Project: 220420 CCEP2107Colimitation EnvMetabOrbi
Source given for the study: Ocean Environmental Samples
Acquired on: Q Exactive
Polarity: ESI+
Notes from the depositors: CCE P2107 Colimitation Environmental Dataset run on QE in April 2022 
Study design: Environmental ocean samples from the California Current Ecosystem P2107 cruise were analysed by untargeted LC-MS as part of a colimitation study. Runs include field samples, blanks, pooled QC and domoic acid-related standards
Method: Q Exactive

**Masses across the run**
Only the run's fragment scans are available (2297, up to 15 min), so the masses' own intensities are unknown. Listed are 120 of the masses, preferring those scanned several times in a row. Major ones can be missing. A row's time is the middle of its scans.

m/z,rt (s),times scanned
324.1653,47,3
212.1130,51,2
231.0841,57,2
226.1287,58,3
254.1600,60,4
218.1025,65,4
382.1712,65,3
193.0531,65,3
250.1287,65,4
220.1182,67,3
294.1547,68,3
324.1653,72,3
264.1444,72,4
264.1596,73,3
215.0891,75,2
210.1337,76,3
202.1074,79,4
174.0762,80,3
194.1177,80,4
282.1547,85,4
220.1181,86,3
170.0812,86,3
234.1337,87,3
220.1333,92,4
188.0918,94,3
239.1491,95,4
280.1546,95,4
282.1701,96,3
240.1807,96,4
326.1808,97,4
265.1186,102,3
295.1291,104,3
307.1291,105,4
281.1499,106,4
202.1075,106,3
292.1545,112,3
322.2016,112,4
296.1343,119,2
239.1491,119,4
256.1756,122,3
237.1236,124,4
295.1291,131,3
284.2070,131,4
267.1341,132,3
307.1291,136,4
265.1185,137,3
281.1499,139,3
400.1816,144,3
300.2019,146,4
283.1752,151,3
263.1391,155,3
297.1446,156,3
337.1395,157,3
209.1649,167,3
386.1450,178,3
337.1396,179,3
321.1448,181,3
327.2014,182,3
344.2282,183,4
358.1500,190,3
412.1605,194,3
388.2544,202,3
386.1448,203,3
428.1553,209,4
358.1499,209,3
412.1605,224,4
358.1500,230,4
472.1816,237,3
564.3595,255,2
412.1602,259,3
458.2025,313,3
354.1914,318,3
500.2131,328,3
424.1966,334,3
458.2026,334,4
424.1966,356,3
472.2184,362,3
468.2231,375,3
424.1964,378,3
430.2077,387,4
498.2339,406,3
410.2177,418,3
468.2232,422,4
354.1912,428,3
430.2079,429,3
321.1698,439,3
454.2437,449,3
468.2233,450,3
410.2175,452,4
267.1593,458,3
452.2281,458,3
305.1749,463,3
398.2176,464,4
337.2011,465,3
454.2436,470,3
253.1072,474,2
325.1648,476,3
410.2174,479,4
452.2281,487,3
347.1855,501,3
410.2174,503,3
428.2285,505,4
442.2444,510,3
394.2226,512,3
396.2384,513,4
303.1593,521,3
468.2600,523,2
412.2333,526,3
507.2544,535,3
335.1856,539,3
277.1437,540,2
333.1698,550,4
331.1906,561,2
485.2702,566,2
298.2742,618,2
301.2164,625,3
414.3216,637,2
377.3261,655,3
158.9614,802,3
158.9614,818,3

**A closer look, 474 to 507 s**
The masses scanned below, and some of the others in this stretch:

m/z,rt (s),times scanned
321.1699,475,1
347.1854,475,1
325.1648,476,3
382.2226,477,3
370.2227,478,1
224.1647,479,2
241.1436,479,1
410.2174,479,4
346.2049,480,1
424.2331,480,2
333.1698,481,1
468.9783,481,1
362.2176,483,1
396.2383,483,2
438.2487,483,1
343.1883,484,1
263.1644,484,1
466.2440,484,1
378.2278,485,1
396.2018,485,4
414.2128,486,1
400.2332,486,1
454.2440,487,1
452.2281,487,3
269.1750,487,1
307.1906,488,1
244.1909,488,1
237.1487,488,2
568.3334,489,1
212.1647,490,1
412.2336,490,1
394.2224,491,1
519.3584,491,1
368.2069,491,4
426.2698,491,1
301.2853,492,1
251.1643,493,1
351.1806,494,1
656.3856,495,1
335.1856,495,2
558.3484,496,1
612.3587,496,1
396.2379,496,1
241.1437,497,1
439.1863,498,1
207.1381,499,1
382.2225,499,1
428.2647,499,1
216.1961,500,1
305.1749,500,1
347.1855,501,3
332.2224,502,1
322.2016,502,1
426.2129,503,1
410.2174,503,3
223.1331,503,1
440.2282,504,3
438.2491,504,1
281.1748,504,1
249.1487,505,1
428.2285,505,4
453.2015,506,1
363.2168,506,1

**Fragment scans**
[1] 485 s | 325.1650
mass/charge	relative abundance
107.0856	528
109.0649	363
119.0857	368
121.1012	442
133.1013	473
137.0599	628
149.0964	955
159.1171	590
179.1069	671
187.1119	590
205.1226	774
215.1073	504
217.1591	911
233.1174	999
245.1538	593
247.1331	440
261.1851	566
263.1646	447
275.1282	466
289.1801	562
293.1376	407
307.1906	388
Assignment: Best ion formula, uncertain: C17H25O6+.
Peak assignments: 107.0856 C8H11+; 109.0649 C7H9O+; 119.0857 C9H11+; 121.1012 C9H13+; 133.1013 C10H13+; 137.0599 C8H9O2+; 149.0964 C10H13O+; 159.1171 C12H15+; 179.1069 C11H15O2+; 187.1119 C13H15O+; 205.1226 C13H17O2+; 215.1073 C14H15O2+; 217.1591 C15H21O+; 233.1174 C14H17O3+ loss of C3H8O3; 245.1538 C16H21O2+ loss of CH4O4; 247.1331 C15H19O3+ loss of C2H6O3; 263.1646 C16H23O3+ loss of CH2O3; 275.1282 C16H19O4+

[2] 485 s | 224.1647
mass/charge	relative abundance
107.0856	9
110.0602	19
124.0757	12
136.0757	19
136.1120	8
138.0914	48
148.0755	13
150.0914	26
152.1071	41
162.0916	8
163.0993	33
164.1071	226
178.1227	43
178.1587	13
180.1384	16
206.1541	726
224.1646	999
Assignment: C13H22NO2+; most likely C13H21NO2 as [M+H]+. No structure assigned.
Peak assignments: 138.0914 C8H12NO+ loss of C5H10O; 152.1071 C9H14NO+ loss of C4H8O; 164.1071 C10H14NO+ loss of C3H8O; 178.1227 C11H16NO+ loss of C2H6O; 206.1541 C13H20NO+ loss of H2O; 224.1646 C13H22NO2+ (precursor)

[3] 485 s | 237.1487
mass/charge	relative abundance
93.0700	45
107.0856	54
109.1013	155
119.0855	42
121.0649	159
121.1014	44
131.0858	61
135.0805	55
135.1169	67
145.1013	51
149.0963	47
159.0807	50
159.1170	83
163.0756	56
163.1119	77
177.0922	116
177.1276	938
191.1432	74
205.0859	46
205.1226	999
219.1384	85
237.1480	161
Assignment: C14H21O3+; most likely C14H20O3 as [M+H]+. No structure assigned.
Peak assignments: 93.0700 C7H9+; 107.0856 C8H11+; 109.1013 C8H13+; 119.0855 C9H11+; 121.0649 C8H9O+; 121.1014 C9H13+; 131.0858 C10H11+; 135.0805 C9H11O+; 135.1169 C10H15+; 145.1013 C11H13+ loss of C3H8O3; 149.0963 C10H13O+ loss of C4H8O2; 159.0807 C11H11O+; 159.1170 C12H15+ loss of C2H6O3; 163.0756 C10H11O2+ loss of C4H10O; 163.1119 C11H15O+ loss of C3H6O2; 177.1276 C12H17O+ loss of C2H4O2; 191.1432 C13H19O+ loss of CH2O2; 205.1226 C13H17O2+ loss of CH4O; 219.1384 C14H19O2+ loss of H2O; 237.1480 C14H21O3+ (precursor)

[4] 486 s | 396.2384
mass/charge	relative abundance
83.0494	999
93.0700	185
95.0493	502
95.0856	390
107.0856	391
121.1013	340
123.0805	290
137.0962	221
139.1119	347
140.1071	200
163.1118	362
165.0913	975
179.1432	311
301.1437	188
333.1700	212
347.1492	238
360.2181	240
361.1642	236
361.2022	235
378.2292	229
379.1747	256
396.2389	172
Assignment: Ion formula C21H34NO6+; adduct and structure open.
Peak assignments: 83.0494 C5H7O+; 93.0700 C7H9+; 95.0493 C6H7O+; 95.0856 C7H11+; 107.0856 C8H11+; 121.1013 C9H13+; 123.0805 C8H11O+; 137.0962 C9H13O+; 139.1119 C9H15O+; 140.1071 C8H14NO+; 163.1118 C11H15O+; 165.0913 C10H13O2+; 179.1432 C12H19O+; 301.1437 C18H21O4+; 333.1700 C19H25O5+; 360.2181 C21H30NO4+ loss of 2 H2O; 361.2022 C21H29O5+ loss of H2O + NH3; 396.2389 C21H34NO6+ (precursor)

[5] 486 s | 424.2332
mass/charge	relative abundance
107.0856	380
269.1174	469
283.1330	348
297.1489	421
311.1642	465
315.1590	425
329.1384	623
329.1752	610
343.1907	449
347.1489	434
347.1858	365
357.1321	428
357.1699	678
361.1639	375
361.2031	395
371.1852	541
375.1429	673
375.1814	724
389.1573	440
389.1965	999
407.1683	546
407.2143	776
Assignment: C22H34NO7+; most likely C22H30O7 as [M+NH4]+. No structure assigned.
Peak assignments: 107.0856 C8H11+; 297.1489 C19H21O3+; 311.1642 C20H23O3+; 315.1590 C19H23O4+; 329.1384 C19H21O5+; 329.1752 C20H25O4+; 343.1907 C21H27O4+; 347.1489 C19H23O6+; 347.1858 C20H27O5+ loss of C2H7NO2; 357.1699 C21H25O5+; 371.1852 C22H27O5+ loss of 2 H2O + NH3; 375.1814 C21H27O6+; 389.1965 C22H29O6+ loss of H2O + NH3

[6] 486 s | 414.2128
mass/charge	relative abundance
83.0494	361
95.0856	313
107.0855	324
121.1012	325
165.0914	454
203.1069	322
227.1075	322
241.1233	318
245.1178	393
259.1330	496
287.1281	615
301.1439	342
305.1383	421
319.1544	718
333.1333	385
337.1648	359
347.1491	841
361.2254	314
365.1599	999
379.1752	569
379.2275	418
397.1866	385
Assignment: C20H32NO8+; most likely C20H28O8 as [M+NH4]+. No structure assigned.
Peak assignments: 83.0494 C5H7O+; 95.0856 C7H11+; 107.0855 C8H11+; 121.1012 C9H13+; 165.0914 C10H13O2+; 203.1069 C13H15O2+; 227.1075 C15H15O2+; 287.1281 C17H19O4+; 301.1439 C18H21O4+; 305.1383 C17H21O5+; 319.1544 C18H23O5+; 333.1333 C18H21O6+; 337.1648 C18H25O6+ loss of C2H7NO2; 347.1491 C19H23O6+; 365.1599 C19H25O7+; 379.1752 C20H27O7+ loss of H2O + NH3; 397.1866 C20H29O8+ loss of NH3

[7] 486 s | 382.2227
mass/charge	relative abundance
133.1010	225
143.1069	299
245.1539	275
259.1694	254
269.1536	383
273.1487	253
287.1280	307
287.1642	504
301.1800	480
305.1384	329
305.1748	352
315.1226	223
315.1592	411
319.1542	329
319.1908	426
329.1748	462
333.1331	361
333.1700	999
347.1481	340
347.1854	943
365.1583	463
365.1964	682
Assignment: C20H32NO6+; most likely C20H28O6 as [M+NH4]+. No structure assigned.
Peak assignments: 133.1010 C10H13+; 143.1069 C8H15O2+; 245.1539 C16H21O2+; 259.1694 C17H23O2+; 269.1536 C18H21O2+; 273.1487 C17H21O3+; 287.1280 C17H19O4+; 287.1642 C18H23O3+; 301.1800 C19H25O3+; 305.1384 C17H21O5+; 305.1748 C18H25O4+ loss of C2H7NO2; 315.1592 C19H23O4+; 319.1542 C18H23O5+; 319.1908 C19H27O4+ loss of CH5NO2; 329.1748 C20H25O4+ loss of 2 H2O + NH3; 333.1700 C19H25O5+; 347.1854 C20H27O5+ loss of H2O + NH3; 365.1964 C20H29O6+ loss of NH3

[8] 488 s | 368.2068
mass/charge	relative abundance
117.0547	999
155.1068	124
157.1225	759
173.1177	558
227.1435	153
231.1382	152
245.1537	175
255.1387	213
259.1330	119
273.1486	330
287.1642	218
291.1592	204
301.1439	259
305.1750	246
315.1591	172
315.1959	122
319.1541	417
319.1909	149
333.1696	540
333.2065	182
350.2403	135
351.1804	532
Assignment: C19H30NO6+; most likely C19H26O6 as [M+NH4]+. No structure assigned.
Peak assignments: 117.0547 C5H9O3+; 155.1068 C9H15O2+; 157.1225 C9H17O2+; 173.1177 C9H17O3+; 227.1435 C16H19O+; 231.1382 C15H19O2+; 245.1537 C16H21O2+; 255.1387 C17H19O2+; 259.1330 C16H19O3+; 273.1486 C17H21O3+; 287.1642 C18H23O3+; 291.1592 C17H23O4+ loss of C2H7NO2; 301.1439 C18H21O4+; 305.1750 C18H25O4+ loss of CH5NO2; 315.1591 C19H23O4+ loss of 2 H2O + NH3; 319.1541 C18H23O5+; 333.1696 C19H25O5+ loss of H2O + NH3; 351.1804 C19H27O6+ loss of NH3

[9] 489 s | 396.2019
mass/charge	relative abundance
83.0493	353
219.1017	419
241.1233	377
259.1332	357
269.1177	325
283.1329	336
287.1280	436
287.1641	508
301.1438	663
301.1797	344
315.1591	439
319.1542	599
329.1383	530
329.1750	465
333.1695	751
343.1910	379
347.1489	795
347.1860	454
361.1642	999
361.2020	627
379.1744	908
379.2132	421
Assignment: C20H30NO7+; most likely C20H26O7 as [M+NH4]+. No structure assigned.
Peak assignments: 83.0493 C5H7O+; 219.1017 C13H15O3+; 259.1332 C16H19O3+; 269.1177 C17H17O3+; 283.1329 C18H19O3+; 287.1280 C17H19O4+; 287.1641 C18H23O3+; 301.1438 C18H21O4+; 301.1797 C19H25O3+ loss of CH5NO4; 315.1591 C19H23O4+; 319.1542 C18H23O5+ loss of C2H7NO2; 329.1383 C19H21O5+; 333.1695 C19H25O5+ loss of CH5NO2; 347.1489 C19H23O6+; 361.1642 C20H25O6+ loss of H2O + NH3

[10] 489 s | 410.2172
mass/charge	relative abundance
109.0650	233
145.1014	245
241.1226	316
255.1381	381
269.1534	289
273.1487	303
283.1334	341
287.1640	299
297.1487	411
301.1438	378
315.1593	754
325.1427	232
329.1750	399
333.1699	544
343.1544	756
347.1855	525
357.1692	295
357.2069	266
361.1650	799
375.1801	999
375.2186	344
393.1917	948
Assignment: C21H32NO7+; most likely C21H28O7 as [M+NH4]+. No structure assigned.
Peak assignments: 109.0650 C7H9O+; 145.1014 C11H13+; 269.1534 C18H21O2+; 273.1487 C17H21O3+; 283.1334 C18H19O3+; 287.1640 C18H23O3+; 297.1487 C19H21O3+; 301.1438 C18H21O4+; 315.1593 C19H23O4+; 329.1750 C20H25O4+; 333.1699 C19H25O5+ loss of C2H7NO2; 343.1544 C20H23O5+; 347.1855 C20H27O5+ loss of CH5NO2; 357.1692 C21H25O5+ loss of 2 H2O + NH3; 361.1650 C20H25O6+; 375.1801 C21H27O6+ loss of H2O + NH3; 393.1917 C21H29O7+ loss of NH3

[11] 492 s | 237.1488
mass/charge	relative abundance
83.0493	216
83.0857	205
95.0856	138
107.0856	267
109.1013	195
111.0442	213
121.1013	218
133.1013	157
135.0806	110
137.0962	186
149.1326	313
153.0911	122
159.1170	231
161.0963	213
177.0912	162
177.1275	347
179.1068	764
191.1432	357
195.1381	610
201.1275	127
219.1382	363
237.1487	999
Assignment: Level 3: related to the [M+H-2H2O]+ ion of Dihydroartemisinin, CC1CCC2C(C)C(O)OC3OC4(C)CCC1C32OO4, with -C (-12.0000 Da). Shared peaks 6, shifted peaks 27. That gives C14H21O3+. The scaffold is a hypothesis.
Peak assignments: 83.0493 C5H7O+; 83.0857 C6H11+; 95.0856 C7H11+; 107.0856 C8H11+; 109.1013 C8H13+; 121.1013 C9H13+; 133.1013 C10H13+; 135.0806 C9H11O+; 137.0962 C9H13O+; 149.1326 C11H17+ loss of C3H4O3; 159.1170 C12H15+ loss of C2H6O3; 161.0963 C11H13O+ loss of C3H8O2; 177.1275 C12H17O+ loss of C2H4O2; 179.1068 C11H15O2+ loss of C3H6O; 191.1432 C13H19O+ loss of CH2O2; 201.1275 C14H17O+ loss of 2 H2O; 219.1382 C14H19O2+ loss of H2O; 237.1487 C14H21O3+ (precursor)

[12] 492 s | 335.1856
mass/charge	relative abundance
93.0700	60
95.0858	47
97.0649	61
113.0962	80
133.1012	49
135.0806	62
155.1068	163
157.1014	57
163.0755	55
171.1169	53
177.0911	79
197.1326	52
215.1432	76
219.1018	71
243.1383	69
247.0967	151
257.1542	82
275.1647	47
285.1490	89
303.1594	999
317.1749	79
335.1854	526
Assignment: Ion formula C19H27O5+; adduct and structure open.
Peak assignments: 93.0700 C7H9+; 95.0858 C7H11+; 97.0649 C6H9O+; 113.0962 C7H13O+; 133.1012 C10H13+; 135.0806 C9H11O+; 155.1068 C9H15O2+; 157.1014 C12H13+; 163.0755 C10H11O2+; 171.1169 C13H15+; 177.0911 C11H13O2+; 197.1326 C15H17+; 215.1432 C15H19O+; 219.1018 C13H15O3+; 243.1383 C16H19O2+ loss of C3H8O3; 247.0967 C14H15O4+ loss of C5H12O; 257.1542 C17H21O2+ loss of C2H6O3; 275.1647 C17H23O3+ loss of C2H4O2; 285.1490 C18H21O3+; 303.1594 C18H23O4+ loss of CH4O; 317.1749 C19H25O4+ loss of H2O; 335.1854 C19H27O5+ (precursor)

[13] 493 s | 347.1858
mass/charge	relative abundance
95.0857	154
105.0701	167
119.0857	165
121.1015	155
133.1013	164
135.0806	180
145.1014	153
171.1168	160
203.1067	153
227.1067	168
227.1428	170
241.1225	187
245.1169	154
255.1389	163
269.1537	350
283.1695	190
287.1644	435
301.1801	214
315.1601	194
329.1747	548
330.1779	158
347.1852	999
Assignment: Ion formula C20H27O5+; adduct and structure open.
Peak assignments: 95.0857 C7H11+; 105.0701 C8H9+; 119.0857 C9H11+; 121.1015 C9H13+; 133.1013 C10H13+; 135.0806 C9H11O+; 145.1014 C11H13+; 171.1168 C13H15+; 203.1067 C13H15O2+; 227.1067 C15H15O2+; 227.1428 C16H19O+; 241.1225 C16H17O2+; 245.1169 C15H17O3+; 255.1389 C17H19O2+ loss of C3H8O3; 269.1537 C18H21O2+ loss of C2H6O3; 283.1695 C19H23O2+ loss of CH2O2 + H2O; 287.1644 C18H23O3+ loss of C2H4O2; 301.1801 C19H25O3+ loss of CH2O2; 315.1601 C19H23O4+ loss of CH4O; 329.1747 C20H25O4+ loss of H2O; 347.1852 C20H27O5+ (precursor)

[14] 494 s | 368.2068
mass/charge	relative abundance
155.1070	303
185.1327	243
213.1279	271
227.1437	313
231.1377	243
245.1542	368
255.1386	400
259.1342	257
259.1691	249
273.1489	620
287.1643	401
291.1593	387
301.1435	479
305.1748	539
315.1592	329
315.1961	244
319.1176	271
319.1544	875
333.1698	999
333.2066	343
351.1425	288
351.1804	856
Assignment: C19H30NO6+; most likely C19H26O6 as [M+NH4]+. No structure assigned.
Peak assignments: 155.1070 C9H15O2+; 185.1327 C14H17+; 227.1437 C16H19O+; 231.1377 C15H19O2+; 245.1542 C16H21O2+; 255.1386 C17H19O2+; 259.1342 C16H19O3+; 259.1691 C17H23O2+; 273.1489 C17H21O3+; 287.1643 C18H23O3+; 291.1593 C17H23O4+ loss of C2H7NO2; 301.1435 C18H21O4+; 305.1748 C18H25O4+ loss of CH5NO2; 315.1592 C19H23O4+ loss of 2 H2O + NH3; 319.1544 C18H23O5+; 333.1698 C19H25O5+ loss of H2O + NH3; 351.1804 C19H27O6+ loss of NH3

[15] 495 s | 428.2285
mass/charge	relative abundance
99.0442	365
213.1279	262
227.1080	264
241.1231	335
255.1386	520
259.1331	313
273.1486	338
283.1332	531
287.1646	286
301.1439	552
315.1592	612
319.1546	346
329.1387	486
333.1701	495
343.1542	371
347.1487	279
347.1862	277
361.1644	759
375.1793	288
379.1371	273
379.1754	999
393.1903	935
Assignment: C21H34NO8+; most likely C21H30O8 as [M+NH4]+. No structure assigned.
Peak assignments: 99.0442 C5H7O2+; 213.1279 C15H17O+; 283.1332 C18H19O3+; 287.1646 C18H23O3+; 301.1439 C18H21O4+; 315.1592 C19H23O4+; 319.1546 C18H23O5+; 329.1387 C19H21O5+; 333.1701 C19H25O5+; 343.1542 C20H23O5+; 347.1487 C19H23O6+; 347.1862 C20H27O5+; 361.1644 C20H25O6+; 379.1754 C20H27O7+; 393.1903 C21H29O7+ loss of H2O + NH3

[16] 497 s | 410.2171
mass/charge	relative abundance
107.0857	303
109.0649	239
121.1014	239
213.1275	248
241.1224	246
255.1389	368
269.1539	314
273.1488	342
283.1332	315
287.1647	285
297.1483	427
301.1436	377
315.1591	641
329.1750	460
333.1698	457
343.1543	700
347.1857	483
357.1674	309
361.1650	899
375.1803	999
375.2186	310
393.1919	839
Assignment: C21H32NO7+; most likely C21H28O7 as [M+NH4]+. No structure assigned.
Peak assignments: 107.0857 C8H11+; 109.0649 C7H9O+; 121.1014 C9H13+; 213.1275 C15H17O+; 269.1539 C18H21O2+; 273.1488 C17H21O3+; 283.1332 C18H19O3+; 287.1647 C18H23O3+; 297.1483 C19H21O3+; 301.1436 C18H21O4+; 315.1591 C19H23O4+; 329.1750 C20H25O4+; 333.1698 C19H25O5+ loss of C2H7NO2; 343.1543 C20H23O5+; 347.1857 C20H27O5+ loss of CH5NO2; 361.1650 C20H25O6+; 375.1803 C21H27O6+ loss of H2O + NH3; 393.1919 C21H29O7+ loss of NH3

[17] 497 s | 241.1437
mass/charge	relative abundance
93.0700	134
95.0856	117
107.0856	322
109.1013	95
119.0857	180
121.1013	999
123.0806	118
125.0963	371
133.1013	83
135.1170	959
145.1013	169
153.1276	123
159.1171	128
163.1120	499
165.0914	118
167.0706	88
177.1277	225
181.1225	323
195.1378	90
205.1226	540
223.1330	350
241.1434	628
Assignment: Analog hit: 3-Butylidene-6,7-dihydroxy-4,5,6,7-tetrahydro-2-benzofuran-1(3H)-one | CCC=Cc1oc(O)c2c1CCC(O)C2O | [M+H]+ | delta +16.0313 | +CH4. (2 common, 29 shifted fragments) Ion C13H21O4+, neutral C13H20O4. Treat the relationship as a lead only.
Peak assignments: 93.0700 C7H9+; 95.0856 C7H11+; 107.0856 C8H11+; 109.1013 C8H13+; 119.0857 C9H11+; 121.1013 C9H13+; 123.0806 C8H11O+; 125.0963 C8H13O+; 133.1013 C10H13+; 135.1170 C10H15+; 145.1013 C11H13+; 153.1276 C10H17O+ loss of C3H4O3; 159.1171 C12H15+; 163.1120 C11H15O+ loss of C2H6O3; 165.0914 C10H13O2+ loss of C3H8O2; 177.1277 C12H17O+ loss of CH2O2 + H2O; 181.1225 C11H17O2+ loss of C2H4O2; 195.1378 C12H19O2+ loss of CH2O2; 205.1226 C13H17O2+ loss of 2 H2O; 223.1330 C13H19O3+ loss of H2O; 241.1434 C13H21O4+ (precursor)

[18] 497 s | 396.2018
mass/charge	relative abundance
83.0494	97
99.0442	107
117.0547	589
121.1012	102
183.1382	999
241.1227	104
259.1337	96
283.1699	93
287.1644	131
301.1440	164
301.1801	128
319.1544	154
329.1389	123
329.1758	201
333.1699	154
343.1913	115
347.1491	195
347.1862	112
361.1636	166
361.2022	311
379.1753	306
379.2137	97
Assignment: C20H30NO7+; most likely C20H26O7 as [M+NH4]+. No structure assigned.
Peak assignments: 83.0494 C5H7O+; 99.0442 C5H7O2+; 117.0547 C5H9O3+; 121.1012 C9H13+; 183.1382 C11H19O2+; 259.1337 C16H19O3+; 283.1699 C19H23O2+; 287.1644 C18H23O3+; 301.1440 C18H21O4+; 301.1801 C19H25O3+ loss of CH5NO4; 319.1544 C18H23O5+ loss of C2H7NO2; 329.1389 C19H21O5+; 333.1699 C19H25O5+ loss of CH5NO2; 347.1491 C19H23O6+; 379.1753 C20H27O7+ loss of NH3

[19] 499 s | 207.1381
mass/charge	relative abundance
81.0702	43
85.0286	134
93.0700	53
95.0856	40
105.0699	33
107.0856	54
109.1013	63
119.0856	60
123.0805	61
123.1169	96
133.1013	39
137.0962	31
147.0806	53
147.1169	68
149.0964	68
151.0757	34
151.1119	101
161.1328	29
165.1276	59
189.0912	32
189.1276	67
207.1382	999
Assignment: Ion formula C13H19O2+; adduct and structure open.
Peak assignments: 81.0702 C6H9+; 85.0286 C4H5O2+; 93.0700 C7H9+; 95.0856 C7H11+; 105.0699 C8H9+; 107.0856 C8H11+; 109.1013 C8H13+ loss of C5H6O2; 119.0856 C9H11+ loss of C4H8O2; 123.0805 C8H11O+ loss of C5H8O; 123.1169 C9H15+ loss of C4H4O2; 133.1013 C10H13+ loss of C3H6O2; 137.0962 C9H13O+ loss of C4H6O; 147.0806 C10H11O+ loss of C3H8O; 147.1169 C11H15+ loss of C2H4O2; 149.0964 C10H13O+ loss of C3H6O; 151.0757 C9H11O2+ loss of C4H8; 151.1119 C10H15O+ loss of C3H4O; 161.1328 C12H17+ loss of CH2O2; 165.1276 C11H17O+ loss of C2H2O; 189.1276 C13H17O+ loss of H2O; 207.1382 C13H19O2+ (precursor)

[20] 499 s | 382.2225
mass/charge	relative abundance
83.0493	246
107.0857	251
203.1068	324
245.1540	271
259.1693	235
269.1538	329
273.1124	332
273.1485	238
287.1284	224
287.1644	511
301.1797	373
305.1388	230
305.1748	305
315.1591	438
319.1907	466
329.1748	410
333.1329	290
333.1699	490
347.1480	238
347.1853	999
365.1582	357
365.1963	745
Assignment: C20H32NO6+; most likely C20H28O6 as [M+NH4]+. No structure assigned.
Peak assignments: 83.0493 C5H7O+; 107.0857 C8H11+; 203.1068 C13H15O2+; 245.1540 C16H21O2+; 259.1693 C17H23O2+; 269.1538 C18H21O2+; 273.1485 C17H21O3+; 287.1284 C17H19O4+; 287.1644 C18H23O3+; 301.1797 C19H25O3+; 305.1388 C17H21O5+; 305.1748 C18H25O4+ loss of C2H7NO2; 315.1591 C19H23O4+; 319.1907 C19H27O4+ loss of CH5NO2; 329.1748 C20H25O4+ loss of 2 H2O + NH3; 333.1699 C19H25O5+; 347.1853 C20H27O5+ loss of H2O + NH3; 365.1963 C20H29O6+ loss of NH3

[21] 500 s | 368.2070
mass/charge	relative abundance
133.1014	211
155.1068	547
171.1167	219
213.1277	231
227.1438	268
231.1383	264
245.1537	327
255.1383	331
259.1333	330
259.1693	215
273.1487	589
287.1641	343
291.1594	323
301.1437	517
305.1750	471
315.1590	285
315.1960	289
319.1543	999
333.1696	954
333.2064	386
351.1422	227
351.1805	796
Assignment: C19H30NO6+; most likely C19H26O6 as [M+NH4]+. No structure assigned.
Peak assignments: 133.1014 C10H13+; 155.1068 C9H15O2+; 171.1167 C13H15+; 227.1438 C16H19O+; 231.1383 C15H19O2+; 245.1537 C16H21O2+; 255.1383 C17H19O2+; 259.1333 C16H19O3+; 259.1693 C17H23O2+; 273.1487 C17H21O3+; 287.1641 C18H23O3+; 291.1594 C17H23O4+ loss of C2H7NO2; 301.1437 C18H21O4+; 305.1750 C18H25O4+ loss of CH5NO2; 315.1590 C19H23O4+ loss of 2 H2O + NH3; 319.1543 C18H23O5+; 333.1696 C19H25O5+ loss of H2O + NH3; 351.1805 C19H27O6+ loss of NH3

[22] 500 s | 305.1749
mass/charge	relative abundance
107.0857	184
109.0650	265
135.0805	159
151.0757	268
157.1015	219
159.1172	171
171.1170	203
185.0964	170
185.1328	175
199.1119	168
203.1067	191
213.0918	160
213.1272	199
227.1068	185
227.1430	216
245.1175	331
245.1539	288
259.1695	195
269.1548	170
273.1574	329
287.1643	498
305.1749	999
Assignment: Ion formula C18H25O4+; adduct and structure open.
Peak assignments: 107.0857 C8H11+; 109.0650 C7H9O+; 135.0805 C9H11O+; 151.0757 C9H11O2+; 157.1015 C12H13+; 159.1172 C12H15+; 171.1170 C13H15+; 185.0964 C13H13O+; 185.1328 C14H17+; 199.1119 C14H15O+; 203.1067 C13H15O2+; 213.1272 C15H17O+ loss of C3H8O3; 227.1068 C15H15O2+; 227.1430 C16H19O+ loss of C2H6O3; 245.1175 C15H17O3+ loss of C3H8O; 245.1539 C16H21O2+ loss of C2H4O2; 259.1695 C17H23O2+ loss of CH2O2; 269.1548 C18H21O2+ loss of 2 H2O; 287.1643 C18H23O3+ loss of H2O; 305.1749 C18H25O4+ (precursor)

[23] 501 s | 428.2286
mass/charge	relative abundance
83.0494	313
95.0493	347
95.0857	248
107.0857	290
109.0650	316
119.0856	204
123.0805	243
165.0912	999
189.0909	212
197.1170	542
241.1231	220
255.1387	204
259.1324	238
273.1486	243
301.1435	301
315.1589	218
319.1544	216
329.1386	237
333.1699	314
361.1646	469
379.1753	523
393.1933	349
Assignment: C21H34NO8+; most likely C21H30O8 as [M+NH4]+. No structure assigned.
Peak assignments: 83.0494 C5H7O+; 95.0493 C6H7O+; 95.0857 C7H11+; 107.0857 C8H11+; 109.0650 C7H9O+; 119.0856 C9H11+; 123.0805 C8H11O+; 165.0912 C10H13O2+; 189.0909 C12H13O2+; 197.1170 C11H17O3+; 301.1435 C18H21O4+; 315.1589 C19H23O4+; 319.1544 C18H23O5+; 329.1386 C19H21O5+; 333.1699 C19H25O5+; 361.1646 C20H25O6+; 379.1753 C20H27O7+

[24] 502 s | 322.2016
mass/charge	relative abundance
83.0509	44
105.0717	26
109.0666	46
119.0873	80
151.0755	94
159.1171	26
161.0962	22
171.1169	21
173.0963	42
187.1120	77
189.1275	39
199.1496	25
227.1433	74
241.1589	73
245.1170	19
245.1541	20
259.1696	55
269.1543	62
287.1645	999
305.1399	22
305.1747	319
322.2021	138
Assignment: C18H28NO4+; most likely C18H24O4 as [M+NH4]+. No structure assigned.
Chance of each structure for C18H24O4 [M+NH4]+: CC1=CC(=O)C(C)(CCC(=O)O)C2C3CC4CC12CC4(C)O3: 14%; CC(C=CC1(O)C(C)=C(C2CC2)C(=O)CC1(C)C)=CC(=O)O: 13%; C=CCC1=C(C)C(O)(C=CC(C)=CC(=O)O)C(C)(C)CC1=O: 6%; CC12CCC34CC3(CC(=O)O)C(=O)CCC4C1(C)CCC2=O: 6%; not listed: 61%
Peak assignments: 151.0755 C9H11O2+; 173.0963 C12H13O+; 187.1120 C13H15O+; 227.1433 C16H19O+; 241.1589 C17H21O+; 259.1696 C17H23O2+ loss of CH5NO2; 269.1543 C18H21O2+ loss of 2 H2O + NH3; 287.1645 C18H23O3+ loss of H2O + NH3; 305.1747 C18H25O4+ loss of NH3; 322.2021 C18H28NO4+ (precursor)

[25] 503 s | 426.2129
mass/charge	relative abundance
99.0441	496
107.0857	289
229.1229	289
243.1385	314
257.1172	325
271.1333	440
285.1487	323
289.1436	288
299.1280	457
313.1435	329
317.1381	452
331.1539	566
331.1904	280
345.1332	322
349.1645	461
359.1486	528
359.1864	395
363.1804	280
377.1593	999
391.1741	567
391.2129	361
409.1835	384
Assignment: C21H32NO8+; most likely C21H28O8 as [M+NH4]+. No structure assigned.
Peak assignments: 99.0441 C5H7O2+; 107.0857 C8H11+; 229.1229 C15H17O2+; 243.1385 C16H19O2+; 285.1487 C18H21O3+; 289.1436 C17H21O4+; 299.1280 C18H19O4+; 313.1435 C19H21O4+; 317.1381 C18H21O5+; 331.1539 C19H23O5+; 331.1904 C20H27O4+ loss of CH5NO4; 345.1332 C19H21O6+; 349.1645 C19H25O6+ loss of C2H7NO2; 359.1486 C20H23O6+; 363.1804 C20H27O6+ loss of CH5NO2; 377.1593 C20H25O7+

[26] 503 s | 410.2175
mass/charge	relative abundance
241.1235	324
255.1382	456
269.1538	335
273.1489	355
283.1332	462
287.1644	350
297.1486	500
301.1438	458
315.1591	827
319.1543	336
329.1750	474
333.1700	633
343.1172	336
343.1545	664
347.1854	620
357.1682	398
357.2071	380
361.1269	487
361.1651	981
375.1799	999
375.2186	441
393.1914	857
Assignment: C21H32NO7+; most likely C21H28O7 as [M+NH4]+. No structure assigned.
Peak assignments: 269.1538 C18H21O2+; 273.1489 C17H21O3+; 283.1332 C18H19O3+; 287.1644 C18H23O3+; 297.1486 C19H21O3+; 301.1438 C18H21O4+; 315.1591 C19H23O4+; 319.1543 C18H23O5+ loss of C3H9NO2; 329.1750 C20H25O4+; 333.1700 C19H25O5+ loss of C2H7NO2; 343.1545 C20H23O5+; 347.1854 C20H27O5+ loss of CH5NO2; 361.1651 C20H25O6+; 375.1799 C21H27O6+ loss of H2O + NH3; 393.1914 C21H29O7+ loss of NH3

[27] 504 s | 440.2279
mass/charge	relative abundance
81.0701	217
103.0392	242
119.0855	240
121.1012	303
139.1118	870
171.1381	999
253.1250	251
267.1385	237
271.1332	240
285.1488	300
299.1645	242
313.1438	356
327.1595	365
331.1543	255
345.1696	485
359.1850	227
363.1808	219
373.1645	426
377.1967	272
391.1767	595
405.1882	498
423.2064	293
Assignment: C22H34NO8+; most likely C22H30O8 as [M+NH4]+. No structure assigned.
Peak assignments: 81.0701 C6H9+; 103.0392 C4H7O3+; 119.0855 C9H11+; 121.1012 C9H13+; 139.1118 C9H15O+; 171.1381 C10H19O2+; 299.1645 C19H23O3+; 313.1438 C19H21O4+; 327.1595 C20H23O4+; 331.1543 C19H23O5+; 345.1696 C20H25O5+; 359.1850 C21H27O5+; 363.1808 C20H27O6+ loss of C2H7NO2; 373.1645 C21H25O6+; 377.1967 C21H29O6+ loss of CH5NO2; 391.1767 C21H27O7+

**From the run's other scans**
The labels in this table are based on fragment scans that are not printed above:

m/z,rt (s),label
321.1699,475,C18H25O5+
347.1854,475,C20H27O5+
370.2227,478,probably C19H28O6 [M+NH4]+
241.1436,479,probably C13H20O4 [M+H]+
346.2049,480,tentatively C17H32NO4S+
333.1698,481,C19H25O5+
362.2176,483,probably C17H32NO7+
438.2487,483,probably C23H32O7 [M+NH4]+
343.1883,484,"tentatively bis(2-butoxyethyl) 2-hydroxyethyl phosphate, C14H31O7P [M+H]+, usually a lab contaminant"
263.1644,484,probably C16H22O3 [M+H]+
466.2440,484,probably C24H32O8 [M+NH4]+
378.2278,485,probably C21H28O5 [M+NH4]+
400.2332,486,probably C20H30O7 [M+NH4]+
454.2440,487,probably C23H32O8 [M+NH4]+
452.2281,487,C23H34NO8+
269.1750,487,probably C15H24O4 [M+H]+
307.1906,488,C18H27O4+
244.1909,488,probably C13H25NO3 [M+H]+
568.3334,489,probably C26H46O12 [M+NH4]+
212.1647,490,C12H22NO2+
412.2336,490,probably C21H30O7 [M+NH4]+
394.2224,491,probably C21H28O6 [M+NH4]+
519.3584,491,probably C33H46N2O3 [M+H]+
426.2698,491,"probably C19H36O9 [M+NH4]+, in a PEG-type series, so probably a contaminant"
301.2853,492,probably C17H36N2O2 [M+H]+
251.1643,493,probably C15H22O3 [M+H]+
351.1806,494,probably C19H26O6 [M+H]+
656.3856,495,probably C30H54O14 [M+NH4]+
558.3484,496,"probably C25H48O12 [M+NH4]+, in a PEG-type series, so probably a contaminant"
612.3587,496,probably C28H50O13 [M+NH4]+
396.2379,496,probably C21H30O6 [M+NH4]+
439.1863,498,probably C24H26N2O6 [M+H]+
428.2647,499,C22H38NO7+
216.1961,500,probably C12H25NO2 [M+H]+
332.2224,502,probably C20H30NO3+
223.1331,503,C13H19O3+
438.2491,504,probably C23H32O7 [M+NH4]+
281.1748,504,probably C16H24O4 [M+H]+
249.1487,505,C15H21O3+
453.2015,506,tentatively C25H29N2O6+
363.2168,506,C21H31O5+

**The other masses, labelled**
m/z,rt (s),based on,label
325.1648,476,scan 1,tentatively C17H25O6+
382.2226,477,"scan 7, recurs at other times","probably C20H28O6 [M+NH4]+ (perhaps background, or a peak's tail)"
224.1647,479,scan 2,probably C13H21NO2 [M+H]+
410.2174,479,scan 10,probably C21H28O7 [M+NH4]+
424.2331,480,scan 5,probably C22H30O7 [M+NH4]+
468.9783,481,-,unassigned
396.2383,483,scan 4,C21H34NO6+
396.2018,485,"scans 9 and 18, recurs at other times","probably C20H26O7 [M+NH4]+ (perhaps background, or a peak's tail)"
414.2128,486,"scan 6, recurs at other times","probably C20H28O8 [M+NH4]+ (perhaps background, or a peak's tail)"
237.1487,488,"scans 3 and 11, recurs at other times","probably C14H20O3 [M+H]+ (perhaps background, or a peak's tail)"
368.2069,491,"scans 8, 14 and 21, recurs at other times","probably C19H26O6 [M+NH4]+ (perhaps background, or a peak's tail)"
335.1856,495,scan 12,C19H27O5+
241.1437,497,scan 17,probably C13H20O4 [M+H]+
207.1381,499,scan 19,C13H19O2+
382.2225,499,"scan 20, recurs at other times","probably C20H28O6 [M+NH4]+ (perhaps background, or a peak's tail)"
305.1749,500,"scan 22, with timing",probably [M+H]+ of the molecule that gives 322.2016 (C18H24O4)
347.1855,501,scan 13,C20H27O5+
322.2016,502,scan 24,probably C18H24O4 [M+NH4]+
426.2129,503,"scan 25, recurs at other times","probably C21H28O8 [M+NH4]+ (perhaps background, or a peak's tail)"
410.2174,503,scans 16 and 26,probably C21H28O7 [M+NH4]+
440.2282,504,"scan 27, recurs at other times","probably C22H30O8 [M+NH4]+ (perhaps background, or a peak's tail)"
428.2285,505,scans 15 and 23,probably C21H30O8 [M+NH4]+

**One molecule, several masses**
- At 502 s, 2 masses probably come from one molecule, C18H24O4: 322.2016 [M+NH4]+ and 305.1749 [M+H]+.